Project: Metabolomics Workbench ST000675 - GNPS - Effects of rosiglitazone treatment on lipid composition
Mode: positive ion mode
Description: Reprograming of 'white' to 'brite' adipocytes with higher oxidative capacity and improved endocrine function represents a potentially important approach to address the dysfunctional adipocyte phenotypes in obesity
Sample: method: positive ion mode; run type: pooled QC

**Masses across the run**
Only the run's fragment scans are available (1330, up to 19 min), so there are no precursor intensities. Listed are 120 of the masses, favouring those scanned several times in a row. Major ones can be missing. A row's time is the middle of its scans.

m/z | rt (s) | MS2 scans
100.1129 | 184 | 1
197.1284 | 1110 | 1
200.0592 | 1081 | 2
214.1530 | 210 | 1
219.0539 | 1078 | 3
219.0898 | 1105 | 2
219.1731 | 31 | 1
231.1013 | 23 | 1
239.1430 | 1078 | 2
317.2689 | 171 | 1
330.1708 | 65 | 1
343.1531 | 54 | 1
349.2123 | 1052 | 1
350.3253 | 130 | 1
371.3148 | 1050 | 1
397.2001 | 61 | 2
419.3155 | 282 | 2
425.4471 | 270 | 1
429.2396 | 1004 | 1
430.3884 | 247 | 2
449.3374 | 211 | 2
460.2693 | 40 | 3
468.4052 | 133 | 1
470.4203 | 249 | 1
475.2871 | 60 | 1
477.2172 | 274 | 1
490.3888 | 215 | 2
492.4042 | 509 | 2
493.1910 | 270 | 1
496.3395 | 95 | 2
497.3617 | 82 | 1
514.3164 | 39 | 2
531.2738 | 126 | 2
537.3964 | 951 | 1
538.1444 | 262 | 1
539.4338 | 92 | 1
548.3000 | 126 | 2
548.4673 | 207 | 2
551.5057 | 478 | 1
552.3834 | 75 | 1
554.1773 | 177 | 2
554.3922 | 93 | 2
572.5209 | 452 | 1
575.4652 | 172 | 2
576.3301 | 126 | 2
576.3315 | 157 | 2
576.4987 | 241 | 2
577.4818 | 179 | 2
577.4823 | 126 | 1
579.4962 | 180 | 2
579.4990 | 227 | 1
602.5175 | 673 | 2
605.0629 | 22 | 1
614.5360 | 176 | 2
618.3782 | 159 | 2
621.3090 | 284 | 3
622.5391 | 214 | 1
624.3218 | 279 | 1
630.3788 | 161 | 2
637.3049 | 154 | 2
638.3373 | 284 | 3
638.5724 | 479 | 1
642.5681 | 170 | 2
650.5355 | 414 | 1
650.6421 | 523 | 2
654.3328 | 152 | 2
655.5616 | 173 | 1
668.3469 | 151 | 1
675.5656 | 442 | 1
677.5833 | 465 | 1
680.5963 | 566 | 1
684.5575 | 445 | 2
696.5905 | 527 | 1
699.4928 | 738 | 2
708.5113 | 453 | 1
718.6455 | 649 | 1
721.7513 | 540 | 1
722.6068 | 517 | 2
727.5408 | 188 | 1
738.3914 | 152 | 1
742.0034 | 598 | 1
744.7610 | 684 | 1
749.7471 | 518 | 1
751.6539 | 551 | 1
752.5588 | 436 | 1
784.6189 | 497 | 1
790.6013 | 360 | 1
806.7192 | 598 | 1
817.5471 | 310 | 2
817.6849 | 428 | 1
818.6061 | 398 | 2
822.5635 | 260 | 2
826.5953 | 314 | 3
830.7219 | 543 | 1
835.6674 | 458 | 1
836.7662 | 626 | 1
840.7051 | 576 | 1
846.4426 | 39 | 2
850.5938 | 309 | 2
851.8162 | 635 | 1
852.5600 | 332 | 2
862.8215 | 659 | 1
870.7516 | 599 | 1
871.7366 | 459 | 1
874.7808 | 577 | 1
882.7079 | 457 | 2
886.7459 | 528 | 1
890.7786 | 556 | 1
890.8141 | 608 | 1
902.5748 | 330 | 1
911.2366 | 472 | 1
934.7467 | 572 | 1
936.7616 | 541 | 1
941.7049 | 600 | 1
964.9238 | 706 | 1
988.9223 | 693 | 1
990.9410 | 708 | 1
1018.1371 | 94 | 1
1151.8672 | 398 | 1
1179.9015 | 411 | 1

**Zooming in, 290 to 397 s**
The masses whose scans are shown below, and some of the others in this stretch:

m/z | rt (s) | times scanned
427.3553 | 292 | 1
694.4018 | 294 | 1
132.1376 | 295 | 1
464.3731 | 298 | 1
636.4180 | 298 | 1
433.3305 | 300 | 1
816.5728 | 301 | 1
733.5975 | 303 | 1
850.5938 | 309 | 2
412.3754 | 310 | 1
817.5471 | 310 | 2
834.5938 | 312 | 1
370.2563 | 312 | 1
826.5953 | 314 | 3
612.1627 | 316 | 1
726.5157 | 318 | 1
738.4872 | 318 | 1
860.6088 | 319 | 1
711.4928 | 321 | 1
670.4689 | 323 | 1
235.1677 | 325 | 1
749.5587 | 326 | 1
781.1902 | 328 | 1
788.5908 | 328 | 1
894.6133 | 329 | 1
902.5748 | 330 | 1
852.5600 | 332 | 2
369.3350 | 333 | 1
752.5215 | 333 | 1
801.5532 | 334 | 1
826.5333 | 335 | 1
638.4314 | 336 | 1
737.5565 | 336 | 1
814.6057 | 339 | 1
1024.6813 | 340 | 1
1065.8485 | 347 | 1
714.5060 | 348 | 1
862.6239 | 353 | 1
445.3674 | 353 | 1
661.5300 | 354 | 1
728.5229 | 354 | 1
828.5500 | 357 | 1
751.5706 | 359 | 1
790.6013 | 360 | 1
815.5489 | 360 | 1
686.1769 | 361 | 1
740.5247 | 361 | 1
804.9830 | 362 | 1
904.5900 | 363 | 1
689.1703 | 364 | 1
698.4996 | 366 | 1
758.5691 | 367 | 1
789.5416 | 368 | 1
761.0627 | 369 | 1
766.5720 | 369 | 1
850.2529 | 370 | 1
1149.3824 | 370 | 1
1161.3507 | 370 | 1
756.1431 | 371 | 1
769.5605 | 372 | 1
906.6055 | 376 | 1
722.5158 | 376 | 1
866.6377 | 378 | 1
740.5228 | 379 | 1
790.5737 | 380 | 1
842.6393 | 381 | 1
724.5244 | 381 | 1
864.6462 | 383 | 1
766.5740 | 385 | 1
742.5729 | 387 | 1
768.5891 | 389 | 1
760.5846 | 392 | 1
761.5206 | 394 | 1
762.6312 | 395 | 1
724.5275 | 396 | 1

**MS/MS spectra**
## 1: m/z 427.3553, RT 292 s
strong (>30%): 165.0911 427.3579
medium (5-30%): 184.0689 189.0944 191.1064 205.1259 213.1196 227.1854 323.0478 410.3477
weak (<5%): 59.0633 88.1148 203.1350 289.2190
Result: Tentative composition C29H47O2+.

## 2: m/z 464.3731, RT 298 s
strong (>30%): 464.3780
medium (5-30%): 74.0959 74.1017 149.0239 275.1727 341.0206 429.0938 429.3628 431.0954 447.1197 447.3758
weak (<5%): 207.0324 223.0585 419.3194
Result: By mass alone: 74.0959 C4H12N+. No confident formula. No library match.

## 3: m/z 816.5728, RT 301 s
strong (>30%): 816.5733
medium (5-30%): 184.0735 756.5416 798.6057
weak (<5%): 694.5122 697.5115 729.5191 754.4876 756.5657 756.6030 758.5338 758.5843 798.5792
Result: Tentative composition C44H83NO10P+.

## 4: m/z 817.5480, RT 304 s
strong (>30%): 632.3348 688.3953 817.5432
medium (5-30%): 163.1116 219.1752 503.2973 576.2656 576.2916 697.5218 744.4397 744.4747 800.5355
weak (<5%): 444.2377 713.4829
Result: Tentative composition C48H73N4O7+. A better scan would help confirm this.
Peak formulas, by exact mass:
163.1116 C11H15O+
219.1752 C15H23O+
444.2377 C25H34NO6+
632.3348 C36H46N3O7+ loss of C12H27N
688.3953 C40H54N3O7+ loss of C8H19N
744.4747 C45H64N2O7+•
817.5432 C48H73N4O7+ precursor

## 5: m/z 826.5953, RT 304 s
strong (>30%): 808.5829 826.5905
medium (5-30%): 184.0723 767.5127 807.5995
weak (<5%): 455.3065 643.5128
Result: Tentatively the lipid PC 38:4;O (C46H84NO9P, [M+H]+). A better scan would help confirm this.
Peak formulas, by exact mass:
184.0723 C5H15NO4P+
808.5829 C46H83NO8P+ loss of H2O
826.5905 C46H85NO9P+ precursor

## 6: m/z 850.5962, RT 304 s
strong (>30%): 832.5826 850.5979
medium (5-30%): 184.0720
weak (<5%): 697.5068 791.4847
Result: Likely the lipid PC 40:6;O (C48H84NO9P, [M+H]+).
Peak formulas, by exact mass:
832.5826 C48H83NO8P+ loss of H2O
850.5979 C48H85NO9P+ precursor

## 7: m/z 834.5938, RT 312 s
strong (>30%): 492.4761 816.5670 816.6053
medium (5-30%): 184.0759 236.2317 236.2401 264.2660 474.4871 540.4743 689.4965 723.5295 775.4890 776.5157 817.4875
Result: Ion formula C44H84NO13+; adduct and structure open. A better scan would help confirm this.

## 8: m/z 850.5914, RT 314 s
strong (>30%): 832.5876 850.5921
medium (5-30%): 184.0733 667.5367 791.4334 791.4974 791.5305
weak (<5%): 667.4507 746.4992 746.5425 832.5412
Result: Likely the lipid PC 40:6;O (C48H84NO9P, [M+H]+).
Peak formulas, by exact mass:
184.0733 C5H15NO4P+
832.5876 C48H83NO8P+ loss of H2O
850.5921 C48H85NO9P+ precursor

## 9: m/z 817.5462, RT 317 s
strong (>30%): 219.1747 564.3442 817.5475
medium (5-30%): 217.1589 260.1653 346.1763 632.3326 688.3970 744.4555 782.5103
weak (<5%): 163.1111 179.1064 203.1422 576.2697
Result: Ion C48H73N4O7+, likely [M+NH4]+ of C48H69N3O7; structure open. Likely class: Benzene and substituted derivatives.
Peak formulas, by exact mass:
217.1589 C15H21O+
219.1747 C15H23O+
260.1653 C16H22NO2+
346.1763 C18H24N3O4+
564.3442 C33H46N3O5+
632.3326 C36H46N3O7+ loss of C12H27N
688.3970 C40H54N3O7+ loss of C8H19N
744.4555 C44H62N3O7+ loss of C4H11N
782.5103 C48H68N3O6+ loss of H2O + NH3
817.5475 C48H73N4O7+ precursor
Ranked candidates for C48H69N3O7 [M+NH4]+:
CC(C)(C)c1cc(Cn2c(=O)n(Cc3cc(C(C)(C)C)c(O)c(C(C)(C)C)c3)c(=O)n(C(O)c3cc(C(C)(C)C)c(O)c(C(C)(C)C)c3)c2=O)cc(C(C)(C)C)c1O (in silico) 0.12
CC(C)(C)c1cc(Cn2c(=O)n(Cc3cc(C(C)(C)C)c(O)c(C(C)(C)C)c3)c(=O)n(Cc3cc(C(C)(C)C)c(O)c(C(C)(C)CO)c3)c2=O)cc(C(C)(C)C)c1O (in silico) 0.04
not listed 0.84

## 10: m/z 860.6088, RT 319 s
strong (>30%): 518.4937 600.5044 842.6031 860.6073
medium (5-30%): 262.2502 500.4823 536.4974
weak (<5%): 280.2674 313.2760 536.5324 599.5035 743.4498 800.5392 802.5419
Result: Tentatively the lipid Hex2Cer 34:2;O2 (C46H85NO13, [M+H]+).
Peak formulas, by exact mass:
313.2760 C19H37O3+
500.4823 C34H62NO+
518.4937 C34H64NO2+
842.6031 C46H84NO12+ loss of H2O
860.6073 C46H86NO13+ precursor

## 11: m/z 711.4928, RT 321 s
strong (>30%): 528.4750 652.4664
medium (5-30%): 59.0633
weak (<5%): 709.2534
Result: Tentative composition C42H67N2O7+. This ion alone may not settle the call.
Peak formulas, by exact mass:
652.4664 C41H64O6+•

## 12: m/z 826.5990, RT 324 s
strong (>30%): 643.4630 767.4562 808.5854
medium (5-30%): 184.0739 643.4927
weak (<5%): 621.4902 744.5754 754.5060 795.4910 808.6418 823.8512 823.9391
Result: Tentatively the lipid PC 38:4;O (C46H84NO9P, [M+H]+). A better scan would help confirm this.
Peak formulas, by exact mass:
184.0739 C5H15NO4P+
808.5854 C46H83NO8P+ loss of H2O

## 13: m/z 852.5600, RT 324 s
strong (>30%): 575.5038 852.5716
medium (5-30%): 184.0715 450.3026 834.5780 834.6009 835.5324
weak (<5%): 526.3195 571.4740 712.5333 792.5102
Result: [M+NH4]+ of PI 34:2, C43H79O13P (rule-based lipid annotation). Only the total of carbons and double bonds is known.
Peak formulas, by exact mass:
450.3026 C29H40NO3+
575.5038 C37H67O4+
835.5324 C43H80O13P+ loss of NH3

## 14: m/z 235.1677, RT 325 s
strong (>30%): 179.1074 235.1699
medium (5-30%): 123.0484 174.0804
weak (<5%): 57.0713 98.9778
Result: Tentative composition C15H23O2+.
Peak formulas, by exact mass:
179.1074 C11H15O2+ loss of C4H8
235.1699 C15H23O2+ precursor
Ranked candidates for C15H22O2 [M+H]+:
Petasol, C=C(C)C1CC2(C)C(=CC1=O)CCC(O)C2C 0.35
butyl 4-tert-butylbenzoate, CCCCOC(=O)c1ccc(C(C)(C)C)cc1 0.05
not listed 0.60

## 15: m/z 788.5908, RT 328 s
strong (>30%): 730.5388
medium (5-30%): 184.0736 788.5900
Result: Tentative composition C42H83N3O8P+.
Peak formulas, by exact mass:
184.0736 C5H15NO4P+
730.5388 C40H77NO8P+ loss of C2H6N2
788.5900 C42H83N3O8P+ precursor
Ranked candidates for C42H82N3O8P [M+H]+:
CCCCCCCCCCCCCCCC(=O)OCC(COP(=O)([O-])OCC[N+](C)(C)C)OC(=O)CCCCCCCCCCCCC1(CCCC)N=N1 0.14
CCCCCCCCCCCCCCCCCC(=O)OCC(COP(=O)([O-])OCC[N+](C)(C)C)OC(=O)CCCCCCCCCCC1(CCCC)N=N1 0.05
CCCCCCCCCCCCCCCCCC(=O)OCC(COP(=O)([O-])OCC[N+](C)(C)C)OC(=O)CCCCC1(CCCCCCCCCC)N=N1 0.03
not listed 0.78

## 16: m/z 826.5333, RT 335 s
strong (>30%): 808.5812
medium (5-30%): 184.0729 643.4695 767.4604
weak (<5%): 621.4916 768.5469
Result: Ion formula C46H78NNaO8P+; adduct and structure open. A better scan would help confirm this.

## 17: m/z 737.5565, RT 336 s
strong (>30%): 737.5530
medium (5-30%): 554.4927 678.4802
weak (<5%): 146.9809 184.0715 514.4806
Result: Ion C40H79N2NaO6P+, likely [M+Na]+ of C40H79N2O6P; structure open.
Peak formulas, by exact mass:
678.4802 C37H70NNaO6P+ loss of C3H9N
737.5530 C40H79N2NaO6P+ precursor

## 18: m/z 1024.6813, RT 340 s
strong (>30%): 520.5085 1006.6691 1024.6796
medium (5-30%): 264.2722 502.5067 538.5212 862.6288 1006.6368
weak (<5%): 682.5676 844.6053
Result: Tentative composition C52H98NO18+. This ion alone may not settle the call.

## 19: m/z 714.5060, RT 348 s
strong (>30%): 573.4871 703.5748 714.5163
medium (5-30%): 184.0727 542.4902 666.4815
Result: Tentative composition C39H73NO8P+.
Peak formulas, by exact mass:
184.0727 C5H15NO4P+
573.4871 C37H65O4+ loss of C2H8NO4P
714.5163 C39H73NO8P+ precursor

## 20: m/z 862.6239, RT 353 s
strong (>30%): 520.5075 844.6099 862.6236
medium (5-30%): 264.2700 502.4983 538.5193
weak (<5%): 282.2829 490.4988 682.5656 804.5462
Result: Tentatively the lipid Hex2Cer 34:1;O2 (C46H87NO13, [M+H]+).
Peak formulas, by exact mass:
264.2700 C18H34N+
502.4983 C34H64NO+
520.5075 C34H66NO2+
538.5193 C34H68NO3+
682.5656 C40H76NO7+ loss of C6H12O6
804.5462 C42H78NO13+ loss of C4H10
844.6099 C46H86NO12+ loss of H2O
862.6236 C46H88NO13+ precursor

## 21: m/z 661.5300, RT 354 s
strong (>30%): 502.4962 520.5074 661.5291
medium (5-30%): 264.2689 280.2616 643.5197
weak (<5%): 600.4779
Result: Likely the lipid PE-Cer 34:1;O2 (C36H73N2O6P, [M+H]+).
Peak formulas, by exact mass:
264.2689 C18H34N+
502.4962 C34H64NO+
520.5074 C34H66NO2+ loss of C2H8NO4P
600.4779 C34H67NO5P+ loss of C2H7NO
643.5197 C36H72N2O5P+ loss of H2O
661.5291 C36H74N2O6P+ precursor

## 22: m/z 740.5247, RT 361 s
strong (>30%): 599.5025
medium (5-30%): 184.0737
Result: Tentative composition C41H75NO8P+. Likely class: Glycerophospholipids.
Peak formulas, by exact mass:
184.0737 C5H15NO4P+
599.5025 C39H67O4+ loss of C2H8NO4P

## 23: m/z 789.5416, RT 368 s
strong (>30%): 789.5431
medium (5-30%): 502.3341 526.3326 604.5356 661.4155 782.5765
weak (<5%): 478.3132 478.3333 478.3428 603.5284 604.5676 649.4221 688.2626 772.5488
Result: Tentative composition C46H78O8P+. This ion alone may not settle the call.

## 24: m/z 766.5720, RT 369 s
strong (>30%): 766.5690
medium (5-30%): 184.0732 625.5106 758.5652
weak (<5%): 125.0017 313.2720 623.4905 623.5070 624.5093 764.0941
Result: ether phosphatidylcholine; PC O-36:5; C44H80NO7P; [M+H]+.
Peak formulas, by exact mass:
184.0732 C5H15NO4P+
623.5070 C41H67O4+
766.5690 C44H81NO7P+ precursor

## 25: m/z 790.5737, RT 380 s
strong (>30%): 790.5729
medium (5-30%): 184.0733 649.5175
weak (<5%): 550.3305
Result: Likely the lipid PC O-38:7 (C46H80NO7P, [M+H]+).
Peak formulas, by exact mass:
184.0733 C5H15NO4P+
550.3305 C30H49NO6P+
790.5729 C46H81NO7P+ precursor

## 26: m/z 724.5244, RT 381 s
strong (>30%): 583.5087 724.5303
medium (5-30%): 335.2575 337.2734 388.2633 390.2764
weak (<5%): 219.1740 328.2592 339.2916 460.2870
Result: Tentatively the lipid PE O-36:5 (C41H74NO7P, [M+H]+).
Peak formulas, by exact mass:
219.1740 C15H23O+
335.2575 C21H35O3+
337.2734 C21H37O3+
339.2916 C21H39O3+
390.2764 C20H41NO4P+
583.5087 C39H67O3+ loss of C2H8NO4P
724.5303 C41H75NO7P+ precursor

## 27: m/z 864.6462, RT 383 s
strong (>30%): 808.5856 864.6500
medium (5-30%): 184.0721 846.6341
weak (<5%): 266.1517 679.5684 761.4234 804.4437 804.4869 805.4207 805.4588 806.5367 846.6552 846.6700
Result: Likely the lipid PC 42:5 (C50H90NO8P, [M+H]+).
Peak formulas, by exact mass:
808.5856 C46H83NO8P+ loss of C4H8
846.6341 C50H89NO7P+ loss of H2O
864.6500 C50H91NO8P+ precursor

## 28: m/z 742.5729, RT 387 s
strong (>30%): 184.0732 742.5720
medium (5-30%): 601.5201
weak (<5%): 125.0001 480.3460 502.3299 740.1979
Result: Lipid: PC O-34:3 (C42H80NO7P, [M+H]+).
Peak formulas, by exact mass:
125.0001 C2H6O4P+
184.0732 C5H15NO4P+
502.3299 C26H49NO6P+
601.5201 C39H69O4+
742.5720 C42H81NO7P+ precursor

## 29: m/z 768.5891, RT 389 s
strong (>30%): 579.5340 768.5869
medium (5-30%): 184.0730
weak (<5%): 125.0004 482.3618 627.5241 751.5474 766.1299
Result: Lipid: PC O-36:4 (C44H82NO7P, [M+H]+). Only the total of carbons and double bonds is known.
Peak formulas, by exact mass:
125.0004 C2H6O4P+
184.0730 C5H15NO4P+
579.5340 C37H71O4+ loss of C7H12NO3P
768.5869 C44H83NO7P+ precursor

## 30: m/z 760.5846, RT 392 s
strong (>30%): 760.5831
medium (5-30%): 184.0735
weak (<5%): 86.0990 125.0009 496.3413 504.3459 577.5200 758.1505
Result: PC 34:1, C42H82NO8P, [M+H]+; phosphatidylcholine by its class-specific fragments. Only the total of carbons and double bonds is known.
Peak formulas, by exact mass:
125.0009 C2H6O4P+
184.0735 C5H15NO4P+
496.3413 C24H51NO7P+
760.5831 C42H83NO8P+ precursor

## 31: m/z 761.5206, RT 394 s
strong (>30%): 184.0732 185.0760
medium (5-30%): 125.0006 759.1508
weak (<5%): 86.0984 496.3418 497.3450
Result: Likely the lipid SM 38:8;O3 (C43H73N2O7P, [M+H]+).
Peak formulas, by exact mass:
125.0006 C2H6O4P+
184.0732 C5H15NO4P+

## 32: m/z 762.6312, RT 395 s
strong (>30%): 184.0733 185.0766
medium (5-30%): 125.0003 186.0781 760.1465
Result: [M+H]+ of PC O-35:0, C43H88NO7P (rule-based lipid annotation).
Peak formulas, by exact mass:
125.0003 C2H6O4P+
184.0733 C5H15NO4P+

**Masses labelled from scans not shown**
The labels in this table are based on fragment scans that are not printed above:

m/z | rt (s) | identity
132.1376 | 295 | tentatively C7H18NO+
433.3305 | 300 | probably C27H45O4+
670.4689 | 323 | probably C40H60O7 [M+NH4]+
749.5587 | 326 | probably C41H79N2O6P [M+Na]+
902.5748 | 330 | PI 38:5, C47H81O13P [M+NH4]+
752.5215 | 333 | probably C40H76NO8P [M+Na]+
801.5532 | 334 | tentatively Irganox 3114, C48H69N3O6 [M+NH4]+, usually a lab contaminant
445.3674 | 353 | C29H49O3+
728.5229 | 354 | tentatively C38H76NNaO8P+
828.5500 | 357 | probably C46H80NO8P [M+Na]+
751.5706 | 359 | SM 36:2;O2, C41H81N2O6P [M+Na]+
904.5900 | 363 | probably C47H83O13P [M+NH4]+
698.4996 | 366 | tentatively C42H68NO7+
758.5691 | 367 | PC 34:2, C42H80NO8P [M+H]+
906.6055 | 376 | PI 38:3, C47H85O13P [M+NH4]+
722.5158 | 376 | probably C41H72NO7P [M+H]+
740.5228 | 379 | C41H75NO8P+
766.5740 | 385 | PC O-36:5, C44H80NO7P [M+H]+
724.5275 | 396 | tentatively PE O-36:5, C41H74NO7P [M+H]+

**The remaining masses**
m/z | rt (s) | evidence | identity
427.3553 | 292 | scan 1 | tentatively C29H47O2+
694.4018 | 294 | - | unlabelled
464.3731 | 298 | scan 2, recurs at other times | unlabelled (perhaps background, or a peak's tail)
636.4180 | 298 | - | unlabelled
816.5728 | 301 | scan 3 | tentatively C44H83NO10P+
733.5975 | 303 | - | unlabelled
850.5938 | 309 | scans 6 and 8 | likely PC 40:6;O, C48H84NO9P [M+H]+
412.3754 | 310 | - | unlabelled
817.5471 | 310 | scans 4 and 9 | probably C48H69N3O7 [M+NH4]+
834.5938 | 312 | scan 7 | probably C44H84NO13+
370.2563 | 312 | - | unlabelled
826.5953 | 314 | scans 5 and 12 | tentatively PC 38:4;O, C46H84NO9P [M+H]+
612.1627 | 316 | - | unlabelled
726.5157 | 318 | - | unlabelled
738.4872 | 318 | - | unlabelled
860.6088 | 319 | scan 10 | tentatively Hex2Cer 34:2;O2, C46H85NO13 [M+H]+
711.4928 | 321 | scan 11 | tentatively C42H67N2O7+
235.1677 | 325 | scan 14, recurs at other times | tentatively C15H23O2+ (perhaps background, or a peak's tail)
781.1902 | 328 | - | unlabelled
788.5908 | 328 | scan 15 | tentatively C42H83N3O8P+
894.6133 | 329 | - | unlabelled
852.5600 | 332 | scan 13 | PI 34:2, C43H79O13P [M+NH4]+
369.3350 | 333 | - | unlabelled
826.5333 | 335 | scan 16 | probably C46H78NNaO8P+
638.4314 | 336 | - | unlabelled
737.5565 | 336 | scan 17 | probably C40H79N2O6P [M+Na]+
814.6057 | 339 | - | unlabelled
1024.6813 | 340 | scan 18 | tentatively C52H98NO18+
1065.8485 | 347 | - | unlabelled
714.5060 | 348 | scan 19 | tentatively C39H73NO8P+
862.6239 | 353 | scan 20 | tentatively Hex2Cer 34:1;O2, C46H87NO13 [M+H]+
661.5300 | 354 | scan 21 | likely PE-Cer 34:1;O2, C36H73N2O6P [M+H]+
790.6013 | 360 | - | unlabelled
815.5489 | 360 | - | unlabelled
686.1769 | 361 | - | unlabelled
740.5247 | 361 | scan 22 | tentatively C41H75NO8P+
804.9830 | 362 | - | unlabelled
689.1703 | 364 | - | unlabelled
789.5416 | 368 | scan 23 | tentatively C46H78O8P+
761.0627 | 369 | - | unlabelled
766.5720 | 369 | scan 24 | PC O-36:5, C44H80NO7P [M+H]+
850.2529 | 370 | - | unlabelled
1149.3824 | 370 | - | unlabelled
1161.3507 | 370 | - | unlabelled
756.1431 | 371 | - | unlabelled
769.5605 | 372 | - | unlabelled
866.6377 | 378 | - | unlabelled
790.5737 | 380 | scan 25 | likely PC O-38:7, C46H80NO7P [M+H]+
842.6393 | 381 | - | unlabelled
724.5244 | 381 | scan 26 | tentatively PE O-36:5, C41H74NO7P [M+H]+
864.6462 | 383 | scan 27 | likely PC 42:5, C50H90NO8P [M+H]+
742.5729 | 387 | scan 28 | PC O-34:3, C42H80NO7P [M+H]+
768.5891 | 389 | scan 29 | PC O-36:4, C44H82NO7P [M+H]+
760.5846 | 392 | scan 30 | PC 34:1, C42H82NO8P [M+H]+
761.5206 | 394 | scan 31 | likely SM 38:8;O3, C43H73N2O7P [M+H]+
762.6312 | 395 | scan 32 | PC O-35:0, C43H88NO7P [M+H]+